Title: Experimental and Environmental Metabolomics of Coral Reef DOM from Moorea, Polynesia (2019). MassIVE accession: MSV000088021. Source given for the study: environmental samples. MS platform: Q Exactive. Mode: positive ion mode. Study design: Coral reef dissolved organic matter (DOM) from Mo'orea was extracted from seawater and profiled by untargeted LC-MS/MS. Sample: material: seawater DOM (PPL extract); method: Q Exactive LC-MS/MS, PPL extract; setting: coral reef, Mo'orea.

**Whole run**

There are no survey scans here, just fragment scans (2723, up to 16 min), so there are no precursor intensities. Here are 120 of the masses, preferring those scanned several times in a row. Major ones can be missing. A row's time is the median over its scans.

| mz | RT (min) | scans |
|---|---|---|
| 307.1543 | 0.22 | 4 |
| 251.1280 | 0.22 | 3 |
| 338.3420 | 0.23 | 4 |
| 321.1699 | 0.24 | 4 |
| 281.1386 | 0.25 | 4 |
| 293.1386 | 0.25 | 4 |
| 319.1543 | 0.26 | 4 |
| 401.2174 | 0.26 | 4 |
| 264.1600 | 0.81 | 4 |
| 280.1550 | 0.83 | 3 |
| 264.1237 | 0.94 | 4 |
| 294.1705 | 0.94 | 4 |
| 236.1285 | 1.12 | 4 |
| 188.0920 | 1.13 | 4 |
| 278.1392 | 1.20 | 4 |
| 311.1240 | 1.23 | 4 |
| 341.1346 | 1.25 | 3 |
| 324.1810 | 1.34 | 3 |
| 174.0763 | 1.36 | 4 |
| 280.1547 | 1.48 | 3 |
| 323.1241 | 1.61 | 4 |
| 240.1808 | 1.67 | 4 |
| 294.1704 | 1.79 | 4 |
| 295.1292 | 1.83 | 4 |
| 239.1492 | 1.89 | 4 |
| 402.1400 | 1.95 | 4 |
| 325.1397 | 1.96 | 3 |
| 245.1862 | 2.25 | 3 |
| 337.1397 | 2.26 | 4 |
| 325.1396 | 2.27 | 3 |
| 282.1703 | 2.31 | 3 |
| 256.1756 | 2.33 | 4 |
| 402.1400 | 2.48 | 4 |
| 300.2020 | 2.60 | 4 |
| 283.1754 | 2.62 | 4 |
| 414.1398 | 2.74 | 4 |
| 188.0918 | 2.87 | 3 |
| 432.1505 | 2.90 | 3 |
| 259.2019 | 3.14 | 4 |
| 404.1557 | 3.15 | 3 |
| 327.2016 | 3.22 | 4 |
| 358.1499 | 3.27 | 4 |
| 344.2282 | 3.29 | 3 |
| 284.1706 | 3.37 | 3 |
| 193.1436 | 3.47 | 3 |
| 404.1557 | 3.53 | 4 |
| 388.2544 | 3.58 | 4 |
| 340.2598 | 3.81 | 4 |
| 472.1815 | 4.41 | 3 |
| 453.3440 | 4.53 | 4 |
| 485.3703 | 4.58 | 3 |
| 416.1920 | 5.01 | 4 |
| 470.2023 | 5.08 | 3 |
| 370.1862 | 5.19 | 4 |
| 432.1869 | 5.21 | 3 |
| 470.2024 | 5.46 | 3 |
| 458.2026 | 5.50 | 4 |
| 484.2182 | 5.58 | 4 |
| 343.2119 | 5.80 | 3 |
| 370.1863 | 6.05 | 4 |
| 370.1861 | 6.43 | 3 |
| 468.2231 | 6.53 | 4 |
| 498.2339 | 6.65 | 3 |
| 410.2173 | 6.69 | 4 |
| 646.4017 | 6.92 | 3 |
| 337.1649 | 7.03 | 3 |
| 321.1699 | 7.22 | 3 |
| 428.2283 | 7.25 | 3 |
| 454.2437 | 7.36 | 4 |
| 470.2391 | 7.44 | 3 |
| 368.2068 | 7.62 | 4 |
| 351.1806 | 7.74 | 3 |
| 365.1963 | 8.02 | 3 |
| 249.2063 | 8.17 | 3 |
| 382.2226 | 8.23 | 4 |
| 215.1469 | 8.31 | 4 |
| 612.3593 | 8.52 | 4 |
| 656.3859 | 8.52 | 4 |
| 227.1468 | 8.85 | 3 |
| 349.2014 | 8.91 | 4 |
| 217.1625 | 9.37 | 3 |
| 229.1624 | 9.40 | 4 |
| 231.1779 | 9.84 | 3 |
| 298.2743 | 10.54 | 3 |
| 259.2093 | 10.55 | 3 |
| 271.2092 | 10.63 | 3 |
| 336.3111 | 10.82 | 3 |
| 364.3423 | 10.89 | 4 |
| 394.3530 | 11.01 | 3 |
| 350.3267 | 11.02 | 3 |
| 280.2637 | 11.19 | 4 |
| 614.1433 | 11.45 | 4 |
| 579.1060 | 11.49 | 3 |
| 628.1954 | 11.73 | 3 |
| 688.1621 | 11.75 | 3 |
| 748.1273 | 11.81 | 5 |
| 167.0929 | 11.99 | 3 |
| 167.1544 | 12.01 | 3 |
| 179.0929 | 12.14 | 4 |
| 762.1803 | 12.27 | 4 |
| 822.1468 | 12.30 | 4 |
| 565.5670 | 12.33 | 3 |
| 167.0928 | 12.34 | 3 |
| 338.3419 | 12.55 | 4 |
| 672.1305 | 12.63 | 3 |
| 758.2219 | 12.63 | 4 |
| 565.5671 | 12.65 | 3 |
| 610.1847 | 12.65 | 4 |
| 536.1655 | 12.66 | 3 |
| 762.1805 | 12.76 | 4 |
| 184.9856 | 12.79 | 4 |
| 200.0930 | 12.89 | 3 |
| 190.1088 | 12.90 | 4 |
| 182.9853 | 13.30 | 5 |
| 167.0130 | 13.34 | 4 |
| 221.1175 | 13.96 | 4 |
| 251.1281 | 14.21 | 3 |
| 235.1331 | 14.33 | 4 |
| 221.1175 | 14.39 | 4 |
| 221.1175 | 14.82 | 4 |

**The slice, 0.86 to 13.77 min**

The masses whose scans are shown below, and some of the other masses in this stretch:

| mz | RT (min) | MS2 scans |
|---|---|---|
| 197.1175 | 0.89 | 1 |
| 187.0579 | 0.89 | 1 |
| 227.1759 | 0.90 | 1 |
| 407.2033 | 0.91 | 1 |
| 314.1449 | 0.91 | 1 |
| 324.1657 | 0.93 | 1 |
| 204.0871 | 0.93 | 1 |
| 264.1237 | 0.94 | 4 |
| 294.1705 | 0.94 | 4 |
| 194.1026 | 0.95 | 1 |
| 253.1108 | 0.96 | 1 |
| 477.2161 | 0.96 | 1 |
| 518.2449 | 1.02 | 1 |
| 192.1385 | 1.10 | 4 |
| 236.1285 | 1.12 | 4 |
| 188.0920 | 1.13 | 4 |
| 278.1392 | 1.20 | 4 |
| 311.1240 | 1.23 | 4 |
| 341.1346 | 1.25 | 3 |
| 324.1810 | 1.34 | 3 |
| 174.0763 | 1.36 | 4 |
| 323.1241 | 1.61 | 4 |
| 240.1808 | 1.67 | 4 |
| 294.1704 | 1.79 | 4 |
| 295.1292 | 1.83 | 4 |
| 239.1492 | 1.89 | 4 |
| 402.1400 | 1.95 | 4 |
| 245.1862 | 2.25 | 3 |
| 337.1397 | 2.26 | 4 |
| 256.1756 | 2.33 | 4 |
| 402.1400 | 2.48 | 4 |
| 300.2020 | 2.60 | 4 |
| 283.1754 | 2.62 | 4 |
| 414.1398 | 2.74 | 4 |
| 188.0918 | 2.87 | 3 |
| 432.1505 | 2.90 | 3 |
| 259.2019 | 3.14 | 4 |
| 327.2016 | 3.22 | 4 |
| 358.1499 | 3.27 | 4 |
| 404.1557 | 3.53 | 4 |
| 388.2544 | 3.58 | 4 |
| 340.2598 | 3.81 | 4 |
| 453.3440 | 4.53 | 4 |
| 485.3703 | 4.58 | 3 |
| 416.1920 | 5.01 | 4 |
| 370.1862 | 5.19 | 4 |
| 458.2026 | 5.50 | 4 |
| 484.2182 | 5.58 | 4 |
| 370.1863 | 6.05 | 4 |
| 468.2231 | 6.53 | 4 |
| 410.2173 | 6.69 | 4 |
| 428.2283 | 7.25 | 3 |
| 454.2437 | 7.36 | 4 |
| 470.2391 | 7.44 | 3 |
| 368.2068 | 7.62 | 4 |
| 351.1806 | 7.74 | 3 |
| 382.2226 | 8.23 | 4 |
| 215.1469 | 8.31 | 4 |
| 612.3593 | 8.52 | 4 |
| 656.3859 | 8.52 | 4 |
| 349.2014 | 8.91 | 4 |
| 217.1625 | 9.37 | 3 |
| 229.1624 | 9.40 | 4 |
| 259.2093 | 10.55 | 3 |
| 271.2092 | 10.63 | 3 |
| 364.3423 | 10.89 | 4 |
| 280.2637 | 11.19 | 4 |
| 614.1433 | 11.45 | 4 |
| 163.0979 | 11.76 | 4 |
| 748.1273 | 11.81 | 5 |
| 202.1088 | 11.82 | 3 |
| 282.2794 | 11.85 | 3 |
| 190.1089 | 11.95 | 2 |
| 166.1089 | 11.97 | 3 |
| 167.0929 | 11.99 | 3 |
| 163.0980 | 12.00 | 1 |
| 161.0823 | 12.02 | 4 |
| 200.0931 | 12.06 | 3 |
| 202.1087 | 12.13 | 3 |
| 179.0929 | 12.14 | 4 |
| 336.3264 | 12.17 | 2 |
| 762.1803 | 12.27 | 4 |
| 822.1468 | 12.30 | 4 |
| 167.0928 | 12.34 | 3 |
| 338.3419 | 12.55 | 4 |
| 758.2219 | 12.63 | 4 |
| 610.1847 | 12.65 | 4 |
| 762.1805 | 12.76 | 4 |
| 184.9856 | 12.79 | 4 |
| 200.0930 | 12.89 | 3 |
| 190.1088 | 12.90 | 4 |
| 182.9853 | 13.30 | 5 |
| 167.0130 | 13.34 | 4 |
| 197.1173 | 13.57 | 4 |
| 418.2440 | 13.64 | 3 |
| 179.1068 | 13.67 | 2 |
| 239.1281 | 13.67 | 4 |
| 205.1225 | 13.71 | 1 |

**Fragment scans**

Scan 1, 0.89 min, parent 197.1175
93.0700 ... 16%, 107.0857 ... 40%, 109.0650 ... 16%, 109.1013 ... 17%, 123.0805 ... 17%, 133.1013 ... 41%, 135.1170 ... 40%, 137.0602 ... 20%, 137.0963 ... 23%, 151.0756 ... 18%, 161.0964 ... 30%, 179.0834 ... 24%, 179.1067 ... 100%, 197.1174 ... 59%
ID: Level 3: C11H16O3 | [M+H]+ | Loliolide or isomer | CC1(C)CC(O)CC2(C)OC(=O)C=C12.
Annotated peaks: 93.0700 C7H9+; 107.0857 C8H11+; 109.0650 C7H9O+; 109.1013 C8H13+; 123.0805 C8H11O+; 133.1013 C10H13+; 135.1170 C10H15+; 137.0602 C8H9O2+; 137.0963 C9H13O+; 151.0756 C9H11O2+; 161.0964 C11H13O+; 179.1067 C11H15O2+; 197.1174 precursor

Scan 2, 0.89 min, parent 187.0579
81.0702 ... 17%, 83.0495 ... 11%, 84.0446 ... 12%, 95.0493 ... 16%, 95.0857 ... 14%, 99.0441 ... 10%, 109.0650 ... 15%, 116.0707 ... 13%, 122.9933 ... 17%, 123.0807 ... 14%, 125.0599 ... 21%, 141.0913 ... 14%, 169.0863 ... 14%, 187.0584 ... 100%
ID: Likely formula C6H12O5 ([M+Na]+, ion C6H12NaO5+).

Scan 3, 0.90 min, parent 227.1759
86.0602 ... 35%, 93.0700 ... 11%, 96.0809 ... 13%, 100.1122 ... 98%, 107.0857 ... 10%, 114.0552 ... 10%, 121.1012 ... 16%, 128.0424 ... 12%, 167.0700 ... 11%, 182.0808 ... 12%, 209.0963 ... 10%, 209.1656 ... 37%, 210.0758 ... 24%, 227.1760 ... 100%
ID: Tentative composition C12H23N2O2+. Confidence 0.81.
Annotated peaks: 86.0602 C4H8NO+; 93.0700 C7H9+; 96.0809 C6H10N+; 100.1122 C6H14N+; 107.0857 C8H11+; 114.0552 C5H8NO2+; 121.1012 C9H13+; 209.1656 C12H21N2O+; 227.1760 precursor

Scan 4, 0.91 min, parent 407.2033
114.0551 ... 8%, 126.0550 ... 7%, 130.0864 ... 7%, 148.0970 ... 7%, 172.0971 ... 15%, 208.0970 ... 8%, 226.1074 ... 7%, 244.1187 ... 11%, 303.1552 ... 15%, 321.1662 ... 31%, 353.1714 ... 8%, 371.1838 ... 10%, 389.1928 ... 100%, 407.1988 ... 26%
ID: Neutral losses: H2O to 389.1928. Tentative formulas, best first: C17H31N2O9+, score 0.72; C18H35N2O4S2+, score 0.09. If right, neutral C17H30N2O9, [M+H]+. If C17H31N2O9+: fragment formulas: 389.1928 C17H29N2O8+, 353.1714 C17H25N2O6+, 321.1662 C13H25N2O7+, 303.1552 C13H23N2O6+, 244.1187 C11H18NO5+, 226.1074 C11H16NO4+, 208.0970 C11H14NO3+, 172.0971 C8H14NO3+, 148.0970 C6H14NO3+, 130.0864 C6H12NO2+, 126.0550 C6H8NO2+, 114.0551 C5H8NO2+. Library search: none.

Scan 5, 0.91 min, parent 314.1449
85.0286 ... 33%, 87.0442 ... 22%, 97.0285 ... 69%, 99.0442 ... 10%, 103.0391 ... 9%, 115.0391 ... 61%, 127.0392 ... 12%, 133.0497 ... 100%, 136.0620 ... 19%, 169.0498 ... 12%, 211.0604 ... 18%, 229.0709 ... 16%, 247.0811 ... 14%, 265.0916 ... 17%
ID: Likely formula C11H20O9 ([M+NH4]+, ion C11H24NO9+). Confidence 0.98. Class: Organooxygen compounds.
Annotated peaks: 85.0286 C4H5O2+; 87.0442 C4H7O2+; 97.0285 C5H5O2+; 99.0442 C5H7O2+; 103.0391 C4H7O3+; 115.0391 C5H7O3+; 127.0392 C6H7O3+; 133.0497 C5H9O4+; 169.0498 C8H9O4+; 211.0604 C10H11O5+; 229.0709 C10H13O6+; 247.0811 C10H15O7+; 265.0916 C10H17O8+

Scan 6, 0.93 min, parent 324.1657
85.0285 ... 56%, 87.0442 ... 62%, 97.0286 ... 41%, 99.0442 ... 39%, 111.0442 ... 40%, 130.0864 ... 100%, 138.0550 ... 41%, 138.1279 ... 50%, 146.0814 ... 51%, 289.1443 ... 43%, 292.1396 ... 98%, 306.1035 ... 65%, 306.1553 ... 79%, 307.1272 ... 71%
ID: The ion is C13H26NO8+. Confidence 0.99.
Annotated peaks: 85.0285 C4H5O2+; 87.0442 C4H7O2+; 97.0286 C5H5O2+; 99.0442 C5H7O2+; 111.0442 C6H7O2+; 130.0864 C6H12NO2+; 138.0550 C7H8NO2+; 138.1279 C9H16N+; 146.0814 C6H12NO3+; 292.1396 C12H22NO7+; 306.1553 C13H24NO7+

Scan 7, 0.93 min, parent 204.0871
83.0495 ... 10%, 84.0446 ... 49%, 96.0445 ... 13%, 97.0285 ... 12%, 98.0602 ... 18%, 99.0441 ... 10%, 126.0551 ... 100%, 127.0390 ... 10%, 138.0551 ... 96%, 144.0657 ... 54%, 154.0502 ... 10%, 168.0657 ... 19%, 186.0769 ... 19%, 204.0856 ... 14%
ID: The ion is C8H14NO5+. Confidence 1.00.
Annotated peaks: 83.0495 C5H7O+; 84.0446 C4H6NO+; 96.0445 C5H6NO+; 97.0285 C5H5O2+; 98.0602 C5H8NO+; 99.0441 C5H7O2+; 126.0551 C6H8NO2+; 127.0390 C6H7O3+; 138.0551 C7H8NO2+; 144.0657 C6H10NO3+; 154.0502 C7H8NO3+; 168.0657 C8H10NO3+; 186.0769 C8H12NO4+; 204.0856 precursor

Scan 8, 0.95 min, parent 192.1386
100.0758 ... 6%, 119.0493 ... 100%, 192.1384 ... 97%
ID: The ion is C12H18NO+. Confidence 1.00. Class: Benzene and substituted derivatives.
Annotated peaks: 100.0758 C5H10NO+; 119.0493 C8H7O+; 192.1384 precursor

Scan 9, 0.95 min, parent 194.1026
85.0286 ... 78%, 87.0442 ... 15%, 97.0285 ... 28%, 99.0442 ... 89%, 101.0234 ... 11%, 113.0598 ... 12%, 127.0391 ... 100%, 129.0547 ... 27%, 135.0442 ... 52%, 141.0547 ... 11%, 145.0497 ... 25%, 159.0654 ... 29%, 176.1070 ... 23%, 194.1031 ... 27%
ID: Likely formula C7H12O5 ([M+NH4]+, ion C7H16NO5+). Confidence 0.98.
Annotated peaks: 85.0286 C4H5O2+; 87.0442 C4H7O2+; 97.0285 C5H5O2+; 99.0442 C5H7O2+; 101.0234 C4H5O3+; 113.0598 C6H9O2+; 127.0391 C6H7O3+; 129.0547 C6H9O3+; 141.0547 C7H9O3+; 145.0497 C6H9O4+; 159.0654 C7H11O4+; 194.1031 precursor

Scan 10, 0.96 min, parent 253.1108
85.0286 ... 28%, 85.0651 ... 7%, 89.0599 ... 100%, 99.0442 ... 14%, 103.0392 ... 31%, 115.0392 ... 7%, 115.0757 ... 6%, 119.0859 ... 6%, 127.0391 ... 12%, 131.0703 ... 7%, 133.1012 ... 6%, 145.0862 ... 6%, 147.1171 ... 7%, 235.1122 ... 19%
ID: By mass alone: 147.1171 C11H15+, 145.0862 C7H13O3+, 133.1012 C10H13+, 131.0703 C6H11O3+, 119.0859 C9H11+, 115.0757 C6H11O2+, 103.0392 C4H7O3+, 89.0599 C4H9O2+, 85.0651 C5H9O+. Possible markers: 89.0599 (polyethylene glycol unit). Tentative formulas, best first: C10H21O5S+, score 0.21. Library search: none.

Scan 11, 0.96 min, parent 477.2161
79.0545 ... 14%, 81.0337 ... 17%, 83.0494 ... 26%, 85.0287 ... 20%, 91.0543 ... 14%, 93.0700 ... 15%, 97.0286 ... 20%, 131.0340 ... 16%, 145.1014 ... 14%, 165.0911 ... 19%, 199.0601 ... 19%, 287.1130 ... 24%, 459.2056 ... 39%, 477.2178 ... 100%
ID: Neutral losses: H2O to 459.2056. By mass alone: 145.1014 C11H13+, 131.0340 C5H7O4+, 97.0286 C5H5O2+, 93.0700 C7H9+, 91.0543 C7H7+, 85.0287 C4H5O2+, 83.0494 C5H7O+, 81.0337 C5H5O+, 79.0545 C6H7+. Possible markers: 91.0543 (benzyl or tropylium). Tentative formulas, best first: C22H37O9S+, score 0.34. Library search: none.

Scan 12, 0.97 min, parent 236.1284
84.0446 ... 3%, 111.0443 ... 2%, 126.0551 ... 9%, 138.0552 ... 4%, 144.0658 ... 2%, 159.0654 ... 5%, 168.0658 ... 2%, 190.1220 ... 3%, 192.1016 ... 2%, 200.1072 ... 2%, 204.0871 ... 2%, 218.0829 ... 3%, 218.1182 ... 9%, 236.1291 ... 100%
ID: The ion is C13H18NO3+. Confidence 0.99.
Annotated peaks: 84.0446 C4H6NO+; 111.0443 C6H7O2+; 126.0551 C6H8NO2+; 138.0552 C7H8NO2+; 144.0658 C6H10NO3+; 168.0658 C8H10NO3+; 190.1220 C12H16NO+; 192.1016 C11H14NO2+; 200.1072 C13H14NO+; 218.1182 C13H16NO2+; 236.1291 precursor

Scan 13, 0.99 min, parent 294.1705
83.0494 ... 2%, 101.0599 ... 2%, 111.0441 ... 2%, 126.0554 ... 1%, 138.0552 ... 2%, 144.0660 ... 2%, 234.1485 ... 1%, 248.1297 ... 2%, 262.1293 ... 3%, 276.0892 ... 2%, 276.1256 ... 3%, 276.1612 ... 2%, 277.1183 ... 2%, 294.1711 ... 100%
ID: Tentative composition C16H24NO4+. Confidence 0.76.
Annotated peaks: 83.0494 C5H7O+; 101.0599 C5H9O2+; 111.0441 C6H7O2+; 126.0554 C6H8NO2+; 138.0552 C7H8NO2+; 144.0660 C6H10NO3+; 234.1485 C14H20NO2+; 294.1711 precursor

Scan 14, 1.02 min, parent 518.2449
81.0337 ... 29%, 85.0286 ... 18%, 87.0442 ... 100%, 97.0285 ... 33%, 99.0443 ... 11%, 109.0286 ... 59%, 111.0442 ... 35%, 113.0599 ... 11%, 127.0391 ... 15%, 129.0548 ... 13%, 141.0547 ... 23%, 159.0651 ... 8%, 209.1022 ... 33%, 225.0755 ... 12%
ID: Likely formula C20H36O14 ([M+NH4]+, ion C20H40NO14+). Confidence 0.98.
Annotated peaks: 81.0337 C5H5O+; 85.0286 C4H5O2+; 87.0442 C4H7O2+; 97.0285 C5H5O2+; 99.0443 C5H7O2+; 109.0286 C6H5O2+; 111.0442 C6H7O2+; 113.0599 C6H9O2+; 127.0391 C6H7O3+; 129.0548 C6H9O3+; 141.0547 C7H9O3+; 159.0651 C7H11O4+; 209.1022 C8H17O6+; 225.0755 C11H13O5+

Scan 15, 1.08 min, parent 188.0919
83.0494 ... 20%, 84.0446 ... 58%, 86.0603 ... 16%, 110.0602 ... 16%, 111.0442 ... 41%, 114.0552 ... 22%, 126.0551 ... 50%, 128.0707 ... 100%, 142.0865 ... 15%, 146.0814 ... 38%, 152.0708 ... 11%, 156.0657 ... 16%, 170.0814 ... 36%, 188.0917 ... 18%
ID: The ion is C8H14NO4+. Confidence 1.00. Class: Organooxygen compounds.
Annotated peaks: 83.0494 C5H7O+; 84.0446 C4H6NO+; 86.0603 C4H8NO+; 110.0602 C6H8NO+; 111.0442 C6H7O2+; 114.0552 C5H8NO2+; 126.0551 C6H8NO2+; 128.0707 C6H10NO2+; 142.0865 C7H12NO2+; 146.0814 C6H12NO3+; 152.0708 C8H10NO2+; 156.0657 C7H10NO3+; 170.0814 C8H12NO3+; 188.0917 precursor

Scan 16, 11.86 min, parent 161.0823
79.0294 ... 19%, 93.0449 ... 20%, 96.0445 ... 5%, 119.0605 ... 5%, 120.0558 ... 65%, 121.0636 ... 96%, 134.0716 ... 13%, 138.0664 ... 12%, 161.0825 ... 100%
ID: The ion is C8H9N4+. Confidence 1.00.
Annotated peaks: 79.0294 C4H3N2+; 93.0449 C5H5N2+; 119.0605 C7H7N2+; 120.0558 C6H6N3+; 121.0636 C6H7N3+•; 134.0716 C7H8N3+; 161.0825 precursor

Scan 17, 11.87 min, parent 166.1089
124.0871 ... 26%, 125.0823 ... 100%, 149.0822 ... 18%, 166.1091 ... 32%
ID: The ion is C7H12N5+. Confidence 1.00.
Annotated peaks: 124.0871 C6H10N3+; 125.0823 C5H9N4+; 149.0822 C7H9N4+; 166.1091 precursor

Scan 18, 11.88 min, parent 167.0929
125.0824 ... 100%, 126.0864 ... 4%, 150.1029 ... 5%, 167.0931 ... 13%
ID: Likely formula C7H10N4O ([M+H]+, ion C7H11N4O+). Confidence 0.95. Class: Organonitrogen compounds.
Annotated peaks: 125.0824 C5H9N4+; 167.0931 precursor
Structure candidates for C7H10N4O [M+H]+, most likely first: CC(=O)Nc1nc(C)nc(C)n1 (in silico): 6%; CC(=O)Nc1nnc(C)c(C)n1 (in silico): 5%; N-[6-(methylamino)pyrimidin-4-yl]acetamide, CNc1cc(NC(C)=O)ncn1: 4%; other: 85%

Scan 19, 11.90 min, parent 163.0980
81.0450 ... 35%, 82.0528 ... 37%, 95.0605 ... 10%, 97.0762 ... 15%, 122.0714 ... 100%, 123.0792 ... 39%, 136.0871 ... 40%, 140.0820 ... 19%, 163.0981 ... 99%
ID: The ion is C8H11N4+. Confidence 1.00.
Annotated peaks: 81.0450 C4H5N2+; 95.0605 C5H7N2+; 97.0762 C5H9N2+; 122.0714 C6H8N3+; 123.0792 C6H9N3+•; 136.0871 C7H10N3+; 163.0981 precursor

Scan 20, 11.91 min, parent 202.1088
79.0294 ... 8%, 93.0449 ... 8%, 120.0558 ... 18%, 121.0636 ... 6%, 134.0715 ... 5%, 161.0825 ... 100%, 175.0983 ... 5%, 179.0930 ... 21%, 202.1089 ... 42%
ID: The ion is C10H12N5+. Confidence 0.99.
Annotated peaks: 79.0294 C4H3N2+; 93.0449 C5H5N2+; 120.0558 C6H6N3+; 134.0715 C7H8N3+; 161.0825 C8H9N4+; 175.0983 C9H11N4+; 202.1089 precursor

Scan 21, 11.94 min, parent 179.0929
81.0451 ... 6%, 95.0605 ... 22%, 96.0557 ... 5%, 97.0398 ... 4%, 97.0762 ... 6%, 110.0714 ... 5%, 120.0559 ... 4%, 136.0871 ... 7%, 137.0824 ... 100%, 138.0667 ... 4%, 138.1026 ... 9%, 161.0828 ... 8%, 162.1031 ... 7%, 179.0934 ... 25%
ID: The ion is C8H11N4O+. Confidence 0.96.
Annotated peaks: 81.0451 C4H5N2+; 95.0605 C5H7N2+; 96.0557 C4H6N3+; 97.0398 C4H5N2O+; 97.0762 C5H9N2+; 110.0714 C5H8N3+; 120.0559 C6H6N3+; 136.0871 C7H10N3+; 137.0824 C6H9N4+; 138.0667 C6H8N3O+; 161.0828 C8H9N4+; 179.0934 precursor

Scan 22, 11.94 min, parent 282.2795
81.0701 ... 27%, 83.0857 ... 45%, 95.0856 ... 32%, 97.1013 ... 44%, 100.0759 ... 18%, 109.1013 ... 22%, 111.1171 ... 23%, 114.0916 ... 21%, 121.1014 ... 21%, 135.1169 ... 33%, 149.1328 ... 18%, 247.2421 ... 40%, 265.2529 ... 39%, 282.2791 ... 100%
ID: The ion is C18H36NO+. Confidence 1.00. Class: Fatty Acyls.
Annotated peaks: 81.0701 C6H9+; 83.0857 C6H11+; 95.0856 C7H11+; 97.1013 C7H13+; 100.0759 C5H10NO+; 109.1013 C8H13+; 111.1171 C8H15+; 114.0916 C6H12NO+; 121.1014 C9H13+; 135.1169 C10H15+; 149.1328 C11H17+; 247.2421 C18H31+; 265.2529 C18H33O+; 282.2791 precursor

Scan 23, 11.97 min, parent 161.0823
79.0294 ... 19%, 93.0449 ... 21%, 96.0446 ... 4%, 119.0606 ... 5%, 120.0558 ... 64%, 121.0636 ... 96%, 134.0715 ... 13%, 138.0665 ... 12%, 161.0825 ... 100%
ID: The ion is C8H9N4+. Confidence 1.00.
Annotated peaks: 79.0294 C4H3N2+; 93.0449 C5H5N2+; 119.0606 C7H7N2+; 120.0558 C6H6N3+; 121.0636 C6H7N3+•; 134.0715 C7H8N3+; 161.0825 precursor

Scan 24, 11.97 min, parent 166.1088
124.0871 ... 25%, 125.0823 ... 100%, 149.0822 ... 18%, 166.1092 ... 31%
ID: The ion is C7H12N5+. Confidence 1.00.
Annotated peaks: 124.0871 C6H10N3+; 125.0823 C5H9N4+; 149.0822 C7H9N4+; 166.1092 precursor

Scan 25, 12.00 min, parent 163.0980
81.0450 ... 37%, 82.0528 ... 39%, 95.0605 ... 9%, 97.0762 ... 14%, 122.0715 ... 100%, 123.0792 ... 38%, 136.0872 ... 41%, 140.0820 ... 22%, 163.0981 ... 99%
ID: The ion is C8H11N4+. Confidence 1.00.
Annotated peaks: 81.0450 C4H5N2+; 95.0605 C5H7N2+; 97.0762 C5H9N2+; 122.0715 C6H8N3+; 123.0792 C6H9N3+•; 136.0872 C7H10N3+; 163.0981 precursor

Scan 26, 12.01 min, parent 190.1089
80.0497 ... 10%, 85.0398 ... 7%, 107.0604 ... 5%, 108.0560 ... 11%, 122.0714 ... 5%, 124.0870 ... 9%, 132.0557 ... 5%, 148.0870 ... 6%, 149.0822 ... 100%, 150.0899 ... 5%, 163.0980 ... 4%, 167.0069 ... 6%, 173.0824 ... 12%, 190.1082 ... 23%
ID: The ion is C9H12N5+. Confidence 0.99.
Annotated peaks: 80.0497 C5H6N+; 107.0604 C6H7N2+; 108.0560 C5H6N3+; 122.0714 C6H8N3+; 124.0870 C6H10N3+; 132.0557 C7H6N3+; 148.0870 C8H10N3+; 149.0822 C7H9N4+; 163.0980 C8H11N4+; 173.0824 C9H9N4+; 190.1082 precursor

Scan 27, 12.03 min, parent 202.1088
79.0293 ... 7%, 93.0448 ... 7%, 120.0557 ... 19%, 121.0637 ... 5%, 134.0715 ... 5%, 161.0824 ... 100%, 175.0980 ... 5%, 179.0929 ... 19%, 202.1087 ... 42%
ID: The ion is C10H12N5+. Confidence 0.99.
Annotated peaks: 79.0293 C4H3N2+; 93.0448 C5H5N2+; 120.0557 C6H6N3+; 134.0715 C7H8N3+; 161.0824 C8H9N4+; 175.0980 C9H11N4+; 202.1087 precursor

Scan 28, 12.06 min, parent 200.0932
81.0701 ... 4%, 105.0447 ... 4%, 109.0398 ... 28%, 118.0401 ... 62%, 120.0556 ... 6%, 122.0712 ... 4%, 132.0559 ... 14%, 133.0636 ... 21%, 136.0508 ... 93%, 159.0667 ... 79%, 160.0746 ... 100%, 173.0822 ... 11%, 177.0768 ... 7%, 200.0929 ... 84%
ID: The ion is C10H10N5+. Confidence 0.93.
Annotated peaks: 105.0447 C6H5N2+; 118.0401 C6H4N3+; 120.0556 C6H6N3+; 122.0712 C6H8N3+; 132.0559 C7H6N3+; 133.0636 C7H7N3+•; 159.0667 C8H7N4+; 160.0746 C8H8N4+•; 173.0822 C9H9N4+; 200.0929 precursor

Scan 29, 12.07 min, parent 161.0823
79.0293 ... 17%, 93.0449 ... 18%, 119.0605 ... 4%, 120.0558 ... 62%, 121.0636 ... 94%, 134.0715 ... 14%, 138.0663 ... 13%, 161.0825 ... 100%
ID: The ion is C8H9N4+. Confidence 1.00.
Annotated peaks: 79.0293 C4H3N2+; 93.0449 C5H5N2+; 119.0605 C7H7N2+; 120.0558 C6H6N3+; 121.0636 C6H7N3+•; 134.0715 C7H8N3+; 161.0825 precursor

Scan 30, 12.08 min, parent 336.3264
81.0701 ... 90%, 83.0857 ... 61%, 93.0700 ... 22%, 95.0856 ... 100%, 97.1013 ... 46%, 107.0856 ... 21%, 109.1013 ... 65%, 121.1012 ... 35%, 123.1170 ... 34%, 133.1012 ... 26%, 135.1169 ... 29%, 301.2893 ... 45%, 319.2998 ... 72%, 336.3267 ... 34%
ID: Likely formula C22H41NO ([M+H]+, ion C22H42NO+). Confidence 0.95.
Annotated peaks: 81.0701 C6H9+; 83.0857 C6H11+; 93.0700 C7H9+; 95.0856 C7H11+; 97.1013 C7H13+; 107.0856 C8H11+; 109.1013 C8H13+; 121.1012 C9H13+; 123.1170 C9H15+; 133.1012 C10H13+; 135.1169 C10H15+; 301.2893 C22H37+; 319.2998 C22H39O+; 336.3267 precursor

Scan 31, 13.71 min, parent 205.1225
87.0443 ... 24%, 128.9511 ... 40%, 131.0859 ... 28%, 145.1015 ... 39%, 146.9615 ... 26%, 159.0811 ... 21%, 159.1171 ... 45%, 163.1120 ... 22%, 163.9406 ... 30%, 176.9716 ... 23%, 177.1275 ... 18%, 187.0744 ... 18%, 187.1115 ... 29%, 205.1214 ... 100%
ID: The ion is C13H17O2+. Confidence 1.00.
Annotated peaks: 87.0443 C4H7O2+; 131.0859 C10H11+; 145.1015 C11H13+; 159.0811 C11H11O+; 159.1171 C12H15+; 163.1120 C11H15O+; 177.1275 C12H17O+; 187.1115 C13H15O+; 205.1214 precursor

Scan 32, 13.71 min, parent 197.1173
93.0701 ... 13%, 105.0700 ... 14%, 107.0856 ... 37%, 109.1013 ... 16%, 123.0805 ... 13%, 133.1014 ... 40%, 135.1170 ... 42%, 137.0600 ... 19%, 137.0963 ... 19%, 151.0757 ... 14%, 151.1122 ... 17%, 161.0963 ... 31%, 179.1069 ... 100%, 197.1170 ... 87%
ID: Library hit: Loliolide; C11H16O3; [M+H]+; CC1(C)CC(O)CC2(C)OC(=O)C=C12. Compound class: Organoheterocyclic compounds > Benzofurans.
Annotated peaks: 93.0701 C7H9+; 105.0700 C8H9+; 107.0856 C8H11+; 109.1013 C8H13+; 123.0805 C8H11O+; 133.1014 C10H13+; 135.1170 C10H15+; 137.0600 C8H9O2+; 137.0963 C9H13O+; 151.0757 C9H11O2+; 151.1122 C10H15O+; 161.0963 C11H13O+; 179.1069 C11H15O2+; 197.1170 precursor

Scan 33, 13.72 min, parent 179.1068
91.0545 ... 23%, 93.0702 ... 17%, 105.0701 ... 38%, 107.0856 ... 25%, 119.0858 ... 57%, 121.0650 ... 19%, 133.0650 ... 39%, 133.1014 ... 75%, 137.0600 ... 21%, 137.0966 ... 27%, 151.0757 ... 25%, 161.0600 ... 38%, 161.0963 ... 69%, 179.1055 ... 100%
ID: The ion is C11H15O2+. Confidence 1.00.
Annotated peaks: 91.0545 C7H7+; 93.0702 C7H9+; 105.0701 C8H9+; 107.0856 C8H11+; 119.0858 C9H11+; 121.0650 C8H9O+; 133.0650 C9H9O+; 133.1014 C10H13+; 137.0600 C8H9O2+; 137.0966 C9H13O+; 151.0757 C9H11O2+; 161.0963 C11H13O+; 179.1055 precursor

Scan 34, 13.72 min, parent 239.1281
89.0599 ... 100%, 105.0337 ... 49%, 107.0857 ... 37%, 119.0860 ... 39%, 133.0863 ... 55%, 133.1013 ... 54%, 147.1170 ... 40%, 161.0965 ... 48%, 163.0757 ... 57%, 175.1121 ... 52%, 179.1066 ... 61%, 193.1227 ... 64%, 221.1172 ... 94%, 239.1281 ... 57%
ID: Likely formula C13H18O4 ([M+H]+, ion C13H19O4+). Confidence 0.94.
Annotated peaks: 89.0599 C4H9O2+; 105.0337 C7H5O+; 107.0857 C8H11+; 119.0860 C9H11+; 133.0863 C6H13O3+; 133.1013 C10H13+; 147.1170 C11H15+; 161.0965 C11H13O+; 163.0757 C10H11O2+; 175.1121 C12H15O+; 179.1066 C11H15O2+; 193.1227 C12H17O2+; 221.1172 C13H17O3+; 239.1281 precursor

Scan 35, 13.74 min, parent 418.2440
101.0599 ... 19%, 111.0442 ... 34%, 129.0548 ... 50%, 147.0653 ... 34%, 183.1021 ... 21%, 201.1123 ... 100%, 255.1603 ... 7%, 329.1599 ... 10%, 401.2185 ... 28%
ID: Level 3: C20H32O8 | [M+NH4]+ | (AA-BD)2 cylic or isomer | O=C1CCCCC(=O)OCCCCOC(=O)CCCCC(=O)OCCCCO1.
Annotated peaks: 101.0599 C5H9O2+; 111.0442 C6H7O2+; 129.0548 C6H9O3+; 147.0653 C6H11O4+; 183.1021 C10H15O3+; 201.1123 C10H17O4+; 255.1603 C14H23O4+; 401.2185 C20H33O8+

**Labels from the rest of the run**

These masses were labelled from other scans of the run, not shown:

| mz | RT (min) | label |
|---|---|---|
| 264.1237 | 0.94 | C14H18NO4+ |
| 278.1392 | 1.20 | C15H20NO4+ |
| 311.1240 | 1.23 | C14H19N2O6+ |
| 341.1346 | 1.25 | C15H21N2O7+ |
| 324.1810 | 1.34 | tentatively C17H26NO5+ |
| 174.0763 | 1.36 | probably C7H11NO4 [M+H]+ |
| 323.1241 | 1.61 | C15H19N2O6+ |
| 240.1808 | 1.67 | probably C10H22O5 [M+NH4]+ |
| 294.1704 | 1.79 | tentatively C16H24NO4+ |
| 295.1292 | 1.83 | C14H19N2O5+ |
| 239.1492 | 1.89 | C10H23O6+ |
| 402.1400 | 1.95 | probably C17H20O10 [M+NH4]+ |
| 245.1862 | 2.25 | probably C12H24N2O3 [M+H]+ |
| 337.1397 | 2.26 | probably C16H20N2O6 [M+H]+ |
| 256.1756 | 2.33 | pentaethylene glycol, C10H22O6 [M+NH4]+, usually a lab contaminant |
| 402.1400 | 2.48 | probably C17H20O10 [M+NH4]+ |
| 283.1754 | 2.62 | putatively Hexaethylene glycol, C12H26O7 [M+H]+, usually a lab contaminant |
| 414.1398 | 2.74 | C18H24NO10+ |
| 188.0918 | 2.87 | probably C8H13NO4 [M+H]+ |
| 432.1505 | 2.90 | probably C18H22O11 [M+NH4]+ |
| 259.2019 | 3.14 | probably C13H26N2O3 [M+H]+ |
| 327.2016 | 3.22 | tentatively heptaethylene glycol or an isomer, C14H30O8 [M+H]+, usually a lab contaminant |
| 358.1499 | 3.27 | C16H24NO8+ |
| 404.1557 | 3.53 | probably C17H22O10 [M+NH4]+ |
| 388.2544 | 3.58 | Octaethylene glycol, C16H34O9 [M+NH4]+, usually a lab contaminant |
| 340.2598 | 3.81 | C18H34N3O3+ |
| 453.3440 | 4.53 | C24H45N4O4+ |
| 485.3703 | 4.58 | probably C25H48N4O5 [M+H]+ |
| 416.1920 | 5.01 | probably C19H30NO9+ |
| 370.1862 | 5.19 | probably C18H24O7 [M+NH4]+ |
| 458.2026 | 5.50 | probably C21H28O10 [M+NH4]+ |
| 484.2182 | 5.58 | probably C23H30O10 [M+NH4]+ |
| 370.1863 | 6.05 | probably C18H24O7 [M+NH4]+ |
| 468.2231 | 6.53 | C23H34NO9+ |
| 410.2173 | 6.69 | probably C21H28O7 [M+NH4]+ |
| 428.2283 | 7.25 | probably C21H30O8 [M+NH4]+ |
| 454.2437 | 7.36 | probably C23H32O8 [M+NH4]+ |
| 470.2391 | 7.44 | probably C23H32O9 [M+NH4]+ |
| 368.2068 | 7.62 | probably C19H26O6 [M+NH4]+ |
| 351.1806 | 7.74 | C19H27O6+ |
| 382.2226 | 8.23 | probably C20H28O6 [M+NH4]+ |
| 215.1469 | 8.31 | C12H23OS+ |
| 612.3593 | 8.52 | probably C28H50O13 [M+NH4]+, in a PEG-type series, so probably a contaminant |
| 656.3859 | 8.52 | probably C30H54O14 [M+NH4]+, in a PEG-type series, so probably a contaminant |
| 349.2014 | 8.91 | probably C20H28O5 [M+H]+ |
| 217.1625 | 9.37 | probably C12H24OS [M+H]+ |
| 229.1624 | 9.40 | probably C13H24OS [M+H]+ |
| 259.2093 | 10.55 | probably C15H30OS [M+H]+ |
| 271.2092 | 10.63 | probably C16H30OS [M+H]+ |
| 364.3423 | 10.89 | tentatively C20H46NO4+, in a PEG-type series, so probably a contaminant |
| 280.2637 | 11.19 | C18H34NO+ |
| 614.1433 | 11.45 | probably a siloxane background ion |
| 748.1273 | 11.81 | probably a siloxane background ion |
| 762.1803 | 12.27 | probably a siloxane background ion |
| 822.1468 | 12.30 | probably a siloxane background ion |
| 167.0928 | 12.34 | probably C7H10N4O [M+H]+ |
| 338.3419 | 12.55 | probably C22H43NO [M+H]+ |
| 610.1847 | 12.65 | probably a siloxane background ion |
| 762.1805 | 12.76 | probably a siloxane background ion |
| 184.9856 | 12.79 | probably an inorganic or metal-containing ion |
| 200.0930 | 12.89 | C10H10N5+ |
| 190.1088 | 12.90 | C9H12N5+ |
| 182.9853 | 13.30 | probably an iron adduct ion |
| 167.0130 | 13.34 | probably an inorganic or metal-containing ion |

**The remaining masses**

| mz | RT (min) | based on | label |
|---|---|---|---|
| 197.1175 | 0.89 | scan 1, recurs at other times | tentatively Loliolide or an isomer, C11H16O3 [M+H]+ (perhaps background, or a peak's tail) |
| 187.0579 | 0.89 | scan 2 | probably C6H12O5 [M+Na]+ |
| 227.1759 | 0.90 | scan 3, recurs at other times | tentatively C12H23N2O2+ (perhaps background, or a peak's tail) |
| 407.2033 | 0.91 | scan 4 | no label |
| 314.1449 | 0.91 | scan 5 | probably C11H20O9 [M+NH4]+ |
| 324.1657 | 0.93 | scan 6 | C13H26NO8+ |
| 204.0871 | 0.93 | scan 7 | C8H14NO5+ |
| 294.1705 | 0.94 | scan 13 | tentatively C16H24NO4+ |
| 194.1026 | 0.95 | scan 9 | probably C7H12O5 [M+NH4]+ |
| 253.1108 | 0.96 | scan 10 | no label |
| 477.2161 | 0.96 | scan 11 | no label |
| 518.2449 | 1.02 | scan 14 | probably C20H36O14 [M+NH4]+ |
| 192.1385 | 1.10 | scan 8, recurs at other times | C12H18NO+ (perhaps background, or a peak's tail) |
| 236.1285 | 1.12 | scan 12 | C13H18NO3+ |
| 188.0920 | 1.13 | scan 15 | C8H14NO4+ |
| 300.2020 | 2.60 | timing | probably [M+NH4]+ of the molecule that gives 283.1754 (putatively Hexaethylene glycol), usually a lab contaminant |
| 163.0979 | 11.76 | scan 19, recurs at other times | C8H11N4+ (perhaps background, or a peak's tail) |
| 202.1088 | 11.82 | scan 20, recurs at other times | C10H12N5+ (perhaps background, or a peak's tail) |
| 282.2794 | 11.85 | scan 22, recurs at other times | C18H36NO+ (perhaps background, or a peak's tail) |
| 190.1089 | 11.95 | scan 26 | C9H12N5+ |
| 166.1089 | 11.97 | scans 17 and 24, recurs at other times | C7H12N5+ (perhaps background, or a peak's tail) |
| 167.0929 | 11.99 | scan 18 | probably C7H10N4O [M+H]+ |
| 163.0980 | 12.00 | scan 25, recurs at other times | C8H11N4+ (perhaps background, or a peak's tail) |
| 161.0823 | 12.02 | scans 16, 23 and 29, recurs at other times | C8H9N4+ (perhaps background, or a peak's tail) |
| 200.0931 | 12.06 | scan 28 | C10H10N5+ |
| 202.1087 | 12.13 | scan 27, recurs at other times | C10H12N5+ (perhaps background, or a peak's tail) |
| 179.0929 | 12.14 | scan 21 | C8H11N4O+ |
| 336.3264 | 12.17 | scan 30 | probably C22H41NO [M+H]+ |
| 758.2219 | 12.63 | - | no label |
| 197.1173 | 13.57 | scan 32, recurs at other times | putatively Loliolide, C11H16O3 [M+H]+ (perhaps background, or a peak's tail) |
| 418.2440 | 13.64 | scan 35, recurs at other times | tentatively (AA-BD)2 cylic or an isomer, C20H32O8 [M+NH4]+, usually a lab contaminant (perhaps background, or a peak's tail) |
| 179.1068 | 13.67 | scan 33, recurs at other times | C11H15O2+ (perhaps background, or a peak's tail) |
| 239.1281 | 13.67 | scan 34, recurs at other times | probably C13H18O4 [M+H]+ (perhaps background, or a peak's tail) |
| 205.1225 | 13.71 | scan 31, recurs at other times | C13H17O2+ (perhaps background, or a peak's tail) |

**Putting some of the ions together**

- At 2.62 min, 2 masses probably come from one molecule, putatively Hexaethylene glycol (C12H26O7), usually a lab contaminant: 283.1754 [M+H]+ and 300.2020 [M+NH4]+.